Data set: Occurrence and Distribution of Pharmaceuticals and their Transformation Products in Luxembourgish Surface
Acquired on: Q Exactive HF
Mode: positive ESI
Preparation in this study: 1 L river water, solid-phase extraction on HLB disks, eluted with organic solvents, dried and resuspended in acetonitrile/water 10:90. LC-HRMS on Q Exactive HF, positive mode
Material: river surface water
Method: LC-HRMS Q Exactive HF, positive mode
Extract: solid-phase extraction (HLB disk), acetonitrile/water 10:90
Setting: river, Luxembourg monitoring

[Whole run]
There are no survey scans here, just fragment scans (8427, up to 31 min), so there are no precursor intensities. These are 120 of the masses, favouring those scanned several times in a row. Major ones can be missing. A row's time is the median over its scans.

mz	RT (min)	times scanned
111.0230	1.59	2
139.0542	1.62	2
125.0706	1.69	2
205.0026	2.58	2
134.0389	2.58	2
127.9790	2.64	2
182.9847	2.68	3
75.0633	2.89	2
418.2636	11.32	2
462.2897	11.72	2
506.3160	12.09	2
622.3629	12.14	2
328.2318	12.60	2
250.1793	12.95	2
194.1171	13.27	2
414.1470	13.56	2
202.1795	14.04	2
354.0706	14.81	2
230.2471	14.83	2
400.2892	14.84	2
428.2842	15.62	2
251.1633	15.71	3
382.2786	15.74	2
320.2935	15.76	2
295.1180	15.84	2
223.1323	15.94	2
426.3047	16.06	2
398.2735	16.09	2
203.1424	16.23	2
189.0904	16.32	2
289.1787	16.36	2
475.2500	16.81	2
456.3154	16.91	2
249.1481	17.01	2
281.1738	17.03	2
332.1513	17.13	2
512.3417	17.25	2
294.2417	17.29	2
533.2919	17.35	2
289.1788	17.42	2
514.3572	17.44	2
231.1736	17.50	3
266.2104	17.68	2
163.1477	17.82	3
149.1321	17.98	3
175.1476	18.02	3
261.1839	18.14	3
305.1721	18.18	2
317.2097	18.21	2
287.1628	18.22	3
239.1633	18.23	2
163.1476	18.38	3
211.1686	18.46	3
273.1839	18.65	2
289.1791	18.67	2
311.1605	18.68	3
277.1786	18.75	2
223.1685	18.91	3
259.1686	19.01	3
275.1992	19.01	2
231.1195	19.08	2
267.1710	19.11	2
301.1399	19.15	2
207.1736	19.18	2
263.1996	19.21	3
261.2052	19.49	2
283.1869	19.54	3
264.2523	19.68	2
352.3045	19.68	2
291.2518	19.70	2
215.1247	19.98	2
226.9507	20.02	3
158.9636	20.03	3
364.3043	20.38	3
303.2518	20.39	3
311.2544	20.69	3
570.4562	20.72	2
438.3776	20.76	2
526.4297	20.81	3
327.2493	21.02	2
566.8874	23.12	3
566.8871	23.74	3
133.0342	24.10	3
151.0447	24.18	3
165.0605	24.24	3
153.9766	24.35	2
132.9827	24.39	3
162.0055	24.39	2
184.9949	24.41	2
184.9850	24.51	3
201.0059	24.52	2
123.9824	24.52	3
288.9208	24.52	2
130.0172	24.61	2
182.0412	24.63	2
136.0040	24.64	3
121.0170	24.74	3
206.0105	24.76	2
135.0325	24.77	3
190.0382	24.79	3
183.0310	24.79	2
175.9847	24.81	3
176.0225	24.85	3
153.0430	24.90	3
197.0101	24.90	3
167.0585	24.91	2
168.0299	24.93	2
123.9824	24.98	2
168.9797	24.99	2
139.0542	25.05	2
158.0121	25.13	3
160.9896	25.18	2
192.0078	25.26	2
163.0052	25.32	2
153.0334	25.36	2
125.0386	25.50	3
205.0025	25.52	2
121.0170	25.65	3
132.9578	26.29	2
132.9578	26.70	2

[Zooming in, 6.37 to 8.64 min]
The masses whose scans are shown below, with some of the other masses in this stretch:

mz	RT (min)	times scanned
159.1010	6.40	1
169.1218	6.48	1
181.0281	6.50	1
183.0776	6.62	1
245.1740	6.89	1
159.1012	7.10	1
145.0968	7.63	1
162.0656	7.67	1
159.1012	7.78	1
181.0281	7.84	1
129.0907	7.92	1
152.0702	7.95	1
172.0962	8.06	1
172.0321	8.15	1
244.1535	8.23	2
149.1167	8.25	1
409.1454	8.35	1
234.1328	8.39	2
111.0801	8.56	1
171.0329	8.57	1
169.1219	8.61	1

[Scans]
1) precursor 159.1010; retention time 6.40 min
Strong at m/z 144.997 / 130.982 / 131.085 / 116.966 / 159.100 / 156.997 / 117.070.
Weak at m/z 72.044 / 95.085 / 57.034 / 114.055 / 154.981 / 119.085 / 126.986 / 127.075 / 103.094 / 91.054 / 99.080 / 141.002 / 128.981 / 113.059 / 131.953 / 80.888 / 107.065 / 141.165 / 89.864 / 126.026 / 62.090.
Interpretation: Best ion formula, uncertain: C8H15O3+. This ion alone may not settle the call.

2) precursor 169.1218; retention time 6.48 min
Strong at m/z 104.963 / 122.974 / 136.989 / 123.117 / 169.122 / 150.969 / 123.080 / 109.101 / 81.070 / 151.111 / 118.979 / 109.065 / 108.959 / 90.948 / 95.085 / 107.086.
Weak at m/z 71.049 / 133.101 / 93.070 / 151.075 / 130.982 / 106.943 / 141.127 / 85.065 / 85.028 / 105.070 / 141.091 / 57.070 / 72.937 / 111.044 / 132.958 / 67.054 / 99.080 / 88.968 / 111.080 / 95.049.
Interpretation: C10H17O2+; most likely C10H16O2 as [M+H]+. No structure assigned.

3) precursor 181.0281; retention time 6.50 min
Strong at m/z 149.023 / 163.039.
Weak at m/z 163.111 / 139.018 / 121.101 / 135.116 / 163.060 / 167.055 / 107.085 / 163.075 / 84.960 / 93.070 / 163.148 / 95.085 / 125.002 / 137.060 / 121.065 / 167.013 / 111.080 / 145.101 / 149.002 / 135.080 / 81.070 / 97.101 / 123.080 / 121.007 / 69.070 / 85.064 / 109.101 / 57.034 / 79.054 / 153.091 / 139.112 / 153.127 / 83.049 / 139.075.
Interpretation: Mass differences fit C2H2O to 139.018.

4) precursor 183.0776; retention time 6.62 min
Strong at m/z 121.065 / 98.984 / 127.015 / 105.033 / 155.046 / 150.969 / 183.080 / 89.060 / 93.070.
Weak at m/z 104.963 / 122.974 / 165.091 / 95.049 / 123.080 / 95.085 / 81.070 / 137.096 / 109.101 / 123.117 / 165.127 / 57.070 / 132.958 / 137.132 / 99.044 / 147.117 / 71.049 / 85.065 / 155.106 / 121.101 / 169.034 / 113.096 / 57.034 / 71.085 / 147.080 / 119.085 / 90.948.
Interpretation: Ion formula C11H12NaO+; adduct and structure open. This ion alone may not settle the call. (p = 0.95).
Peak formulas, by exact mass: 183.080 C11H12NaO+ precursor | 155.046 C9H8NaO+ (C2H4 lost) | 127.015 C7H4NaO+ (C4H8 lost) | 123.080 C8H11O+ (C3HNa lost) | 121.065 C8H9O+ (C3H3Na lost) | 105.033 C7H5O+ (C4H7Na lost) | 95.085 C7H11+ (C4HNaO lost) | 95.049 C6H7O+ (C5H5Na lost) | 93.070 C7H9+ (C4H3NaO lost) | 85.065 C5H9O+ (C6H3Na lost) | 81.070 C6H9+ | 71.049 C4H7O+ | 57.070 C4H9+

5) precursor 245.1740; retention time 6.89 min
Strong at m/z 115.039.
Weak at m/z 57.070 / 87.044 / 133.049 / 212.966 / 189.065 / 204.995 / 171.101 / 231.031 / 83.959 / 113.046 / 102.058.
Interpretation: C13H25O4+; most likely C13H24O4 as [M+H]+. No structure assigned. (p = 0.79). Likely class: Fatty Acyls.
Peak formulas, by exact mass: 171.101 C9H15O3+ (C4H10O lost) | 133.049 C5H9O4+ | 115.039 C5H7O3+ | 87.044 C4H7O2+ | 57.070 C4H9+

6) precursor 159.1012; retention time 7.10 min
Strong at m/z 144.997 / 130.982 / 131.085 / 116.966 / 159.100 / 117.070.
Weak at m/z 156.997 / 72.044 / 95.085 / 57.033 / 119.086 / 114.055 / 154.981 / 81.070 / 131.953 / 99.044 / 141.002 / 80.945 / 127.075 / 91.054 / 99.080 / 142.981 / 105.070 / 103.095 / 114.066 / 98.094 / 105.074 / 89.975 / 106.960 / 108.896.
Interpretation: Best ion formula, uncertain: C8H15O3+. This ion alone may not settle the call.

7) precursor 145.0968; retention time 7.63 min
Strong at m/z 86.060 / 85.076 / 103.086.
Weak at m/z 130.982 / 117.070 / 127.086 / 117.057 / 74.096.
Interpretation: C6H13N2O2+; most likely C6H12N2O2 as [M+H]+. No structure assigned. (p = 0.96). Likely class: Carboxylic acids and derivatives.
Peak formulas, by exact mass: 127.086 C6H11N2O+ (H2O lost) | 103.086 C4H11N2O+ (C2H2O lost) | 86.060 C4H8NO+ (C2H5NO lost) | 85.076 C4H9N2+ (C2H4O2 lost)
Candidates for C6H12N2O2 [M+H]+, with the chance of each: N,N'-Diacetylethylenediamine, CC(=O)NCCNC(C)=O 39% | not listed 61%

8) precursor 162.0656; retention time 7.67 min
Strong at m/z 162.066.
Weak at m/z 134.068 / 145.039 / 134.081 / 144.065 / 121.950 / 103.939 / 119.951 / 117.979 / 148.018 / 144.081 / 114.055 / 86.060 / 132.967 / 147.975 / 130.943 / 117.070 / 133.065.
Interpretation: Ion formula C8H8N3O+; adduct and structure open. This scan alone may not settle the call.

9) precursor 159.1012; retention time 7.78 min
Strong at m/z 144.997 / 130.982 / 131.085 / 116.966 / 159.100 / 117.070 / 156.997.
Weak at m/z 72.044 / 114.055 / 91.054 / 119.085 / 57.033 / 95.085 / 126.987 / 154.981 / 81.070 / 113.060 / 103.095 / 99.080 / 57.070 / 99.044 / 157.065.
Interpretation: Best ion formula, uncertain: C8H15O3+. This ion alone may not settle the call.

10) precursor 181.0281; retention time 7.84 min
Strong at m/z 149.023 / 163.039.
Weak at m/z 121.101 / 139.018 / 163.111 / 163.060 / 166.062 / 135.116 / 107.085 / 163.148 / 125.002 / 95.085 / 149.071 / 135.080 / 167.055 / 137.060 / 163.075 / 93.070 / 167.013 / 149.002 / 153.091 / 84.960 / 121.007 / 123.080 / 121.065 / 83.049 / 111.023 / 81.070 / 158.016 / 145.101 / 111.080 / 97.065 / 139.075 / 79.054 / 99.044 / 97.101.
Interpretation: Mass differences fit C2H2O to 139.018.

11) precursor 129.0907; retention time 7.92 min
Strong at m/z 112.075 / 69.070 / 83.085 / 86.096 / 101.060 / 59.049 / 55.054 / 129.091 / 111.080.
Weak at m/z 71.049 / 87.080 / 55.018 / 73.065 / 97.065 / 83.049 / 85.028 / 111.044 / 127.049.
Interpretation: Mass differences fit H2O to 111.080, C2H4 to 101.060, CH2O2 to 83.085, C2H4O2 to 69.070. Small ions: 85.028 C4H5O2+, 83.085 C6H11+, 69.070 C5H9+, 59.049 C3H7O+, 55.054 C4H7+, 55.018 C3H3O+.

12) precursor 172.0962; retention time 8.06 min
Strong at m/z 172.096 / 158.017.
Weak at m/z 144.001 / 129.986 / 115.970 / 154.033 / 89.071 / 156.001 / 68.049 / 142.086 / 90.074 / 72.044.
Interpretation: Ion formula C8H14NO3+; adduct and structure open. May be an in-source fragment.

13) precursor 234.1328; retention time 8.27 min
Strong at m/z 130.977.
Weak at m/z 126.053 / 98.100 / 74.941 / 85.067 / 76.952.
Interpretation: Best ion formula, uncertain: C10H20NO5+. This ion alone may not settle the call.

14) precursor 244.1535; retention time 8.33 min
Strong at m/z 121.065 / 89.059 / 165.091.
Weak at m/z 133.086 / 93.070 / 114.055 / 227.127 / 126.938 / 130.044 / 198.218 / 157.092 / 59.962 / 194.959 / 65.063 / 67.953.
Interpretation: [M+NH4]+ of C12H18O4; best candidate, uncertain: 2-[2-(2-phenoxyethoxy)ethoxy]ethanol, OCCOCCOCCOc1ccccc1. (p = 0.60).
Peak formulas, by exact mass: 227.127 C12H19O4+ (NH3 lost) | 165.091 C10H13O2+ | 133.086 C6H13O3+ | 121.065 C8H9O+ | 93.070 C7H9+ | 89.059 C4H9O2+
Candidates for C12H18O4 [M+NH4]+, with the chance of each: 2-[2-(2-phenoxyethoxy)ethoxy]ethanol, OCCOCCOCCOc1ccccc1 60% | not listed 40%

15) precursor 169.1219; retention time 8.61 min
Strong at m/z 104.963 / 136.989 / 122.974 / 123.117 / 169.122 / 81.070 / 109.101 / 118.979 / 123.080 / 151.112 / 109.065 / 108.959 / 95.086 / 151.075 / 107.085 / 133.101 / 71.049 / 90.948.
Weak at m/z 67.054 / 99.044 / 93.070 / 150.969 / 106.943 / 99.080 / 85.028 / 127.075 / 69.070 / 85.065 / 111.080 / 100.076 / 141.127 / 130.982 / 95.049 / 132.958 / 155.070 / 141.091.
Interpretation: C10H17O2+; most likely C10H16O2 as [M+H]+. No structure assigned. (p = 0.75).
Peak formulas, by exact mass: 169.122 C10H17O2+ precursor | 151.112 C10H15O+ (H2O lost) | 141.127 C9H17O+ (CO lost) | 141.091 C8H13O2+ (C2H4 lost) | 133.101 C10H13+ (2 H2O lost) | 127.075 C7H11O2+ (C3H6 lost) | 123.117 C9H15+ (CH2O2 lost) | 123.080 C8H11O+ (C2H6O lost) | 111.080 C7H11O+ (C3H6O lost) | 109.101 C8H13+ (C2H4O2 lost) | 109.065 C7H9O+ (C3H8O lost) | 107.085 C8H11+ (C2H6O2 lost) | 99.080 C6H11O+ (C4H6O lost) | 99.044 C5H7O2+ (C5H10 lost) | 95.086 C7H11+ (C3H6O2 lost) | 95.049 C6H7O+ (C4H10O lost) | 93.070 C7H9+ (C3H8O2 lost) | 85.065 C5H9O+ (C5H8O lost) | 85.028 C4H5O2+ (C6H12 lost) | 81.070 C6H9+ (C4H8O2 lost) | 71.049 C4H7O+ (C6H10O lost) | 69.070 C5H9+ | 67.054 C5H7+

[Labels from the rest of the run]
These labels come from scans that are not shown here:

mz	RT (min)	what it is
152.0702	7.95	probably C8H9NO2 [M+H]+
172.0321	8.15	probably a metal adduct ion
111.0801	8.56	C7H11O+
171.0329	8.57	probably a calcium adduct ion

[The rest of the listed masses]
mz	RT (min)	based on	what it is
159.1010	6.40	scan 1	tentatively C8H15O3+
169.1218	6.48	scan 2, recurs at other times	probably C10H16O2 [M+H]+ (perhaps background, or a peak's tail)
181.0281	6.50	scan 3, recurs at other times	unassigned (perhaps background, or a peak's tail)
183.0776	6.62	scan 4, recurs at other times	probably C11H12NaO+ (perhaps background, or a peak's tail)
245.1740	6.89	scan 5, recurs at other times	probably C13H24O4 [M+H]+ (perhaps background, or a peak's tail)
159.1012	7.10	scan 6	tentatively C8H15O3+
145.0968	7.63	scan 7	probably C6H12N2O2 [M+H]+
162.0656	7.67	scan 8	probably C8H8N3O+
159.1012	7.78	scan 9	tentatively C8H15O3+
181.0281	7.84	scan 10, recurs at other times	unassigned (perhaps background, or a peak's tail)
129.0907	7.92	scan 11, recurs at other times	unassigned (perhaps background, or a peak's tail)
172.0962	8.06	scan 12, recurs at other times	probably C8H14NO3+ (perhaps background, or a peak's tail)
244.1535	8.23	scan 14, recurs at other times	tentatively 2-[2-(2-phenoxyethoxy)ethoxy]ethanol, C12H18O4 [M+NH4]+, usually a lab contaminant (perhaps background, or a peak's tail)
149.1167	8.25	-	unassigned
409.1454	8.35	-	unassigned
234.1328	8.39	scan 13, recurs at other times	tentatively C10H20NO5+ (perhaps background, or a peak's tail)
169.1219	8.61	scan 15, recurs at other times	probably C10H16O2 [M+H]+ (perhaps background, or a peak's tail)